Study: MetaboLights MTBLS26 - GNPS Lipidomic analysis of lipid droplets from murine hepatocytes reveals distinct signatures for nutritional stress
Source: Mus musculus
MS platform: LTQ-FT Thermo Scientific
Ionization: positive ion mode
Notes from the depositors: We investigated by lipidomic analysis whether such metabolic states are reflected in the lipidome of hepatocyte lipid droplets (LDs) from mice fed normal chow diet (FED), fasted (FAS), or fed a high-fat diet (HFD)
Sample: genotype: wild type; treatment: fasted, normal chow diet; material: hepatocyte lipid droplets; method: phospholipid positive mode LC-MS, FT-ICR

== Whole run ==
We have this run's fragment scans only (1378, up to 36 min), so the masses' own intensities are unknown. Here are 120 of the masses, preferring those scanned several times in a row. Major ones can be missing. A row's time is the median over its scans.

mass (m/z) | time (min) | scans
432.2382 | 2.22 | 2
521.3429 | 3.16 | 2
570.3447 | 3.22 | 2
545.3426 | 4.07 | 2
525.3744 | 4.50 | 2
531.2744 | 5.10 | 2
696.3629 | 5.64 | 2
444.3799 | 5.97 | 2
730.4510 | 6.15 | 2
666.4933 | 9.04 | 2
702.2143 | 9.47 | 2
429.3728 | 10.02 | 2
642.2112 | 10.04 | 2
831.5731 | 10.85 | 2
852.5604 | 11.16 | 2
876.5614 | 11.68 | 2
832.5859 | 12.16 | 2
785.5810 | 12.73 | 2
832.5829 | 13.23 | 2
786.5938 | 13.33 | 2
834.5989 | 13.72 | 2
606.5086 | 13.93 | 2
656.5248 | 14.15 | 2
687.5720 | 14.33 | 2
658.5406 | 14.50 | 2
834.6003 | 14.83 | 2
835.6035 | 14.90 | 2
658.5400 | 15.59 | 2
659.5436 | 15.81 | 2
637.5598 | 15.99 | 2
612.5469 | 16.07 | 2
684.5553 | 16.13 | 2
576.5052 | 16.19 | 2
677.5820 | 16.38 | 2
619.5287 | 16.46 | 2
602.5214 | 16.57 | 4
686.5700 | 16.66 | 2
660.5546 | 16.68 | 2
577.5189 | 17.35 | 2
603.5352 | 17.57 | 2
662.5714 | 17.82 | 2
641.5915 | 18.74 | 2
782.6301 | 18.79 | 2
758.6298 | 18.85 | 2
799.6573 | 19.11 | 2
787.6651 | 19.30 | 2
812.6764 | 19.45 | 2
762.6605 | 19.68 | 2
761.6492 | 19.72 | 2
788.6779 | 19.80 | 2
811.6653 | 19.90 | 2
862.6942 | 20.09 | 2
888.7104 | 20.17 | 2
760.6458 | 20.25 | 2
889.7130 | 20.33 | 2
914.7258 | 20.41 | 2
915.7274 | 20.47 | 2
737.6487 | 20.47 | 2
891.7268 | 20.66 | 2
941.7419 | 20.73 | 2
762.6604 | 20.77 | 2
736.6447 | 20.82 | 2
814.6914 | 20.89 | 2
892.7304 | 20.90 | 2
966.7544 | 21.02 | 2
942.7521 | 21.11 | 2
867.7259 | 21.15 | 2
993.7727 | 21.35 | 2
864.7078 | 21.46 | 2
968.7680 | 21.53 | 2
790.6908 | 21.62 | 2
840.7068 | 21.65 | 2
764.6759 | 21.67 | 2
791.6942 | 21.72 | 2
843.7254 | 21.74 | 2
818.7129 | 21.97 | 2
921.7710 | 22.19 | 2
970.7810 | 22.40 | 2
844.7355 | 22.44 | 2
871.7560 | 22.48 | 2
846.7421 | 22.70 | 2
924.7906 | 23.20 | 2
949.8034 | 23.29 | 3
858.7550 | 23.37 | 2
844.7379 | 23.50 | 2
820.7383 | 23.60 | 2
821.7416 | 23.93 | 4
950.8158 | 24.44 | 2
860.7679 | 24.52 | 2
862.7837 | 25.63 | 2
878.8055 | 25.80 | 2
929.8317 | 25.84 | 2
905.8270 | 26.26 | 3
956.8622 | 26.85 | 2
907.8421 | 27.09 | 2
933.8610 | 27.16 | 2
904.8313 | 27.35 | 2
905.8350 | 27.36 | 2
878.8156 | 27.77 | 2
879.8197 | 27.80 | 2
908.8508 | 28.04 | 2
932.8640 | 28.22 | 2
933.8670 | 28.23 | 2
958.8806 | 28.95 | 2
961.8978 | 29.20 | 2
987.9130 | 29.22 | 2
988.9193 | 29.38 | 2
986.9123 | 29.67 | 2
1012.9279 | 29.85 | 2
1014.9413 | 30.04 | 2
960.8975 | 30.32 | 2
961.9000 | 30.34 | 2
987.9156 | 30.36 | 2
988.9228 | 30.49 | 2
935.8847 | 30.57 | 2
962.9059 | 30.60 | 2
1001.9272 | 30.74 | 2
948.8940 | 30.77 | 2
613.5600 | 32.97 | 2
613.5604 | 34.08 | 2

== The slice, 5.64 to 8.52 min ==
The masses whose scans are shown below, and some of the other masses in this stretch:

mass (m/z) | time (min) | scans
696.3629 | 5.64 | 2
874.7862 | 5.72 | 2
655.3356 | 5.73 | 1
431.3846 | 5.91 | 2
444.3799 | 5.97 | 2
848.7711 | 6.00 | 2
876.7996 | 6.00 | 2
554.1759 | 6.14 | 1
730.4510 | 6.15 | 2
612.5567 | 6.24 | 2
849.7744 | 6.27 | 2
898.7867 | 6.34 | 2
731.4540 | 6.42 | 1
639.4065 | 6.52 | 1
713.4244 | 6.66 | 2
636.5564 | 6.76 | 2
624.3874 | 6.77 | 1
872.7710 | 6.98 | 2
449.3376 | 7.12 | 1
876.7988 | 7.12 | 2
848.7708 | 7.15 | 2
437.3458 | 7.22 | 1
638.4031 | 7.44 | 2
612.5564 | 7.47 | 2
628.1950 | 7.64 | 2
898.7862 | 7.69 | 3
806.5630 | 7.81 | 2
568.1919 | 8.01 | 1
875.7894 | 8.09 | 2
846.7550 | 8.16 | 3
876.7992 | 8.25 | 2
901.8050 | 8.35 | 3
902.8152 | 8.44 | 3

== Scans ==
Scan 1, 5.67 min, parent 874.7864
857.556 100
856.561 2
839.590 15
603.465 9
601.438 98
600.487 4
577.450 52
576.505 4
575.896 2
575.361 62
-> Tentative composition C55H104NO6+. This scan alone may not settle the call. Some main peaks are unassigned, so the spectrum may be mixed.

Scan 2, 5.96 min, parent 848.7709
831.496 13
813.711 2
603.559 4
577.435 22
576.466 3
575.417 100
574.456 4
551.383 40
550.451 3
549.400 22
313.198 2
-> Tentative composition C53H102NO6+. This scan alone may not settle the call. Some main peaks are unassigned, so the spectrum may be mixed.

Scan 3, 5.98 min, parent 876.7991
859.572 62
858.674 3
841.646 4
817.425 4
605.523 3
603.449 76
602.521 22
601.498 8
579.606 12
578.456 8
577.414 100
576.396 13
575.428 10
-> Tentative composition C55H106NO6+. This scan alone may not settle the call. Some main peaks are unassigned, so the spectrum may be mixed.

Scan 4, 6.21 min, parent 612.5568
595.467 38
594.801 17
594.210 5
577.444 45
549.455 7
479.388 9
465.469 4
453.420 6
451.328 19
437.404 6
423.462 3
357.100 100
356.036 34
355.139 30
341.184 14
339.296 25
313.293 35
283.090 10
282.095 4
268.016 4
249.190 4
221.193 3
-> Tentative composition C37H74NO5+. Some main peaks are unassigned, so the spectrum may be mixed.

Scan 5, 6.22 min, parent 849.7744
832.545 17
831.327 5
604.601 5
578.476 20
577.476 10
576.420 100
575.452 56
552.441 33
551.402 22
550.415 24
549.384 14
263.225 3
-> Tentative composition C53H102NO6+. What was isolated is the M+1 isotope of that ion.

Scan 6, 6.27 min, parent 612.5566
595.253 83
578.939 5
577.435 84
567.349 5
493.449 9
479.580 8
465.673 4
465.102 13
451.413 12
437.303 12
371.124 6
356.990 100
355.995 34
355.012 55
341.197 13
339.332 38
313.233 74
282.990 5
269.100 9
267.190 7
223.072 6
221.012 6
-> Tentative composition C37H74NO5+. This scan alone may not settle the call. Some main peaks are unassigned, so the spectrum may be mixed.

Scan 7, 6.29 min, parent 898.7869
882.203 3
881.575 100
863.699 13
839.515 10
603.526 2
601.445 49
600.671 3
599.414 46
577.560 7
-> Ion formula C55H105NNaO6+; adduct and structure open. Another ion of the same compound would help confirm this. Some main peaks are unassigned, so the spectrum may be mixed.

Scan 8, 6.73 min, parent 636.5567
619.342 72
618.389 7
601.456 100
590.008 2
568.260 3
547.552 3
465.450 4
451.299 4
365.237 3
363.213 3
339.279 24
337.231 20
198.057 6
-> Tentative composition C39H74NO5+. This scan alone may not settle the call. Some main peaks are unassigned, so the spectrum may be mixed.

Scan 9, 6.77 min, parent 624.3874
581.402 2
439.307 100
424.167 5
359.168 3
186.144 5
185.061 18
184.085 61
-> Tentative composition C30H59NO10P+. This scan alone may not settle the call.
Peak formulas, by exact mass: 185.061: C12H9O2+; 439.307: C25H43O6+

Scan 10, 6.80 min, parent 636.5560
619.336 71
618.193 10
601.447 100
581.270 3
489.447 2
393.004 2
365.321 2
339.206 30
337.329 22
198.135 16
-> Tentative composition C39H74NO5+. This scan alone may not settle the call. Some main peaks are unassigned, so the spectrum may be mixed.

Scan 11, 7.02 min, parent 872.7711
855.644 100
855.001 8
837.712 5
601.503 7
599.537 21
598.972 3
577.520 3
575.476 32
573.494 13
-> Tentative composition C55H102NO6+. Some main peaks are unassigned, so the spectrum may be mixed.

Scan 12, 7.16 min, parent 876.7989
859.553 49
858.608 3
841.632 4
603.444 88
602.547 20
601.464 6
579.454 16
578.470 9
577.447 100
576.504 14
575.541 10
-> Tentative composition C55H106NO6+. Some main peaks are unassigned, so the spectrum may be mixed.

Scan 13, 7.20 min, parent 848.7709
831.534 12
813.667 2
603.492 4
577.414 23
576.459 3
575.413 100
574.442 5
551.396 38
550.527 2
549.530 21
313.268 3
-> Ion formula C53H102NO6+; adduct and structure open. This scan alone may not settle the call. Some main peaks are unassigned, so the spectrum may be mixed.

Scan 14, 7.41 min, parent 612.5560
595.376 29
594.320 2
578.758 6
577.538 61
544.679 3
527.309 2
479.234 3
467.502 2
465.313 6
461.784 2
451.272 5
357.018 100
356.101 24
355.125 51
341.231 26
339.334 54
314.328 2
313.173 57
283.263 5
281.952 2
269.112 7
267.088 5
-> Tentative composition C37H74NO5+. This scan alone may not settle the call. Some main peaks are unassigned, so the spectrum may be mixed.

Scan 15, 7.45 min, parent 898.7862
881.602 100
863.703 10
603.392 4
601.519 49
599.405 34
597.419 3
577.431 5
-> Tentative composition C57H104NO6+. Some main peaks are unassigned, so the spectrum may be mixed.

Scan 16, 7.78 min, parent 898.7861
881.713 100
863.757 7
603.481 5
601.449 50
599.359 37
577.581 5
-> Tentative composition C57H104NO6+. Some main peaks are unassigned, so the spectrum may be mixed.

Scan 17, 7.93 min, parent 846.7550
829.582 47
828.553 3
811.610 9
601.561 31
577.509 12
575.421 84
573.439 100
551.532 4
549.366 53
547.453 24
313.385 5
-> Tentative composition C53H100NO6+. This scan alone may not settle the call. Some main peaks are unassigned, so the spectrum may be mixed.

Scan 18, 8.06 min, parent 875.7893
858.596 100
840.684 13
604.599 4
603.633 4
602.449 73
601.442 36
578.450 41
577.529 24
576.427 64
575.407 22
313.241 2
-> Tentative composition C55H104NO6+. What was isolated is the M+1 isotope of that ion.

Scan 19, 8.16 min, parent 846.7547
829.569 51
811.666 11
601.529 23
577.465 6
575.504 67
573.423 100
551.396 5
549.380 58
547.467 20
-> Ion formula C53H100NO6+; adduct and structure open. Some main peaks are unassigned, so the spectrum may be mixed.

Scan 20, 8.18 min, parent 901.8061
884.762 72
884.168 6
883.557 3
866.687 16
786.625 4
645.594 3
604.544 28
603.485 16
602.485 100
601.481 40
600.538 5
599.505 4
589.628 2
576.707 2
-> Tentative composition C57H106NO6+. What was isolated is the M+1 isotope of that ion.

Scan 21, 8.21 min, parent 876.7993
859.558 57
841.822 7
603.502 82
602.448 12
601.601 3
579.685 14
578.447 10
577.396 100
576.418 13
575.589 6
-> Tentative composition C55H106NO6+. Some main peaks are unassigned, so the spectrum may be mixed.

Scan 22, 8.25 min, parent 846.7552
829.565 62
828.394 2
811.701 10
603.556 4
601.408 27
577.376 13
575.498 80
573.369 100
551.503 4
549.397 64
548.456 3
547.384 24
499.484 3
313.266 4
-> Tentative composition C53H100NO6+. Some main peaks are unassigned, so the spectrum may be mixed.

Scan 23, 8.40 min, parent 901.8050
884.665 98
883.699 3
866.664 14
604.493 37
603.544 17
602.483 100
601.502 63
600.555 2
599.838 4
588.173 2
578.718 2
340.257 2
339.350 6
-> Tentative composition C57H106NO6+. What was isolated is the M+1 isotope of that ion.

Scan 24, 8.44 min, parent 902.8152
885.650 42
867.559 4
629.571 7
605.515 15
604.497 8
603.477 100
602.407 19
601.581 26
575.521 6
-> Tentative composition C57H108NO6+. Some main peaks are unassigned, so the spectrum may be mixed.

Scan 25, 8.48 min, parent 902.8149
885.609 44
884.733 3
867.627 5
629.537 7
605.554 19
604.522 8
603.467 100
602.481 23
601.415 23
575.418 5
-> Tentative composition C57H108NO6+. This scan alone may not settle the call. Some main peaks are unassigned, so the spectrum may be mixed.

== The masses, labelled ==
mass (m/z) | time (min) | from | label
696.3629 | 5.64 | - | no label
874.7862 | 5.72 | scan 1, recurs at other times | tentatively C55H104NO6+ (the spectrum may be mixed) (perhaps background, or a peak's tail)
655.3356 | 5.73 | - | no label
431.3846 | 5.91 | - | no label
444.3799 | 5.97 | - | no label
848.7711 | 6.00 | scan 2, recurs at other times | tentatively C53H102NO6+ (the spectrum may be mixed) (perhaps background, or a peak's tail)
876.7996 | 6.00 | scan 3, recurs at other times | tentatively C55H106NO6+ (the spectrum may be mixed) (perhaps background, or a peak's tail)
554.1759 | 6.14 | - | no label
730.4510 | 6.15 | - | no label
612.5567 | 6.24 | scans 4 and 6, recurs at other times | tentatively C37H74NO5+ (the spectrum may be mixed) (perhaps background, or a peak's tail)
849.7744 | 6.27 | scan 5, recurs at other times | perhaps an isotope peak of C53H102NO6+ (perhaps background, or a peak's tail)
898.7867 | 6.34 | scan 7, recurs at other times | probably C55H105NNaO6+ (the spectrum may be mixed) (perhaps background, or a peak's tail)
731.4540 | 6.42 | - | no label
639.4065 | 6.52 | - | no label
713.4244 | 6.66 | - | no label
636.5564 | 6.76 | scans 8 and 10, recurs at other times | tentatively C39H74NO5+ (the spectrum may be mixed) (perhaps background, or a peak's tail)
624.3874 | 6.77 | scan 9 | tentatively C30H59NO10P+
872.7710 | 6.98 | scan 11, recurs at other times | tentatively C55H102NO6+ (the spectrum may be mixed) (perhaps background, or a peak's tail)
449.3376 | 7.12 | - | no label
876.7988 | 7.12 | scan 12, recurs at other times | tentatively C55H106NO6+ (the spectrum may be mixed) (perhaps background, or a peak's tail)
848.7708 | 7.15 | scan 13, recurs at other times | probably C53H102NO6+ (the spectrum may be mixed) (perhaps background, or a peak's tail)
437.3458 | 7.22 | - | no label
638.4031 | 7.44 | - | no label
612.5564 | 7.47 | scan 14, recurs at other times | tentatively C37H74NO5+ (the spectrum may be mixed) (perhaps background, or a peak's tail)
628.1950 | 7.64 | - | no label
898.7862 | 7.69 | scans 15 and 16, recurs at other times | tentatively C57H104NO6+ (the spectrum may be mixed) (perhaps background, or a peak's tail)
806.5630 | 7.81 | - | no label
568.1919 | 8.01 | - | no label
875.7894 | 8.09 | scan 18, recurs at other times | perhaps an isotope peak of C55H104NO6+ (perhaps background, or a peak's tail)
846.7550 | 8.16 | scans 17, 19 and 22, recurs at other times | tentatively C53H100NO6+ (the spectrum may be mixed) (perhaps background, or a peak's tail)
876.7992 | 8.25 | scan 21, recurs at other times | tentatively C55H106NO6+ (the spectrum may be mixed) (perhaps background, or a peak's tail)
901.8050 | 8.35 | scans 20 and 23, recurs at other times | perhaps an isotope peak of C57H106NO6+ (perhaps background, or a peak's tail)
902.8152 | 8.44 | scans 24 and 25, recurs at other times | tentatively C57H108NO6+ (the spectrum may be mixed) (perhaps background, or a peak's tail)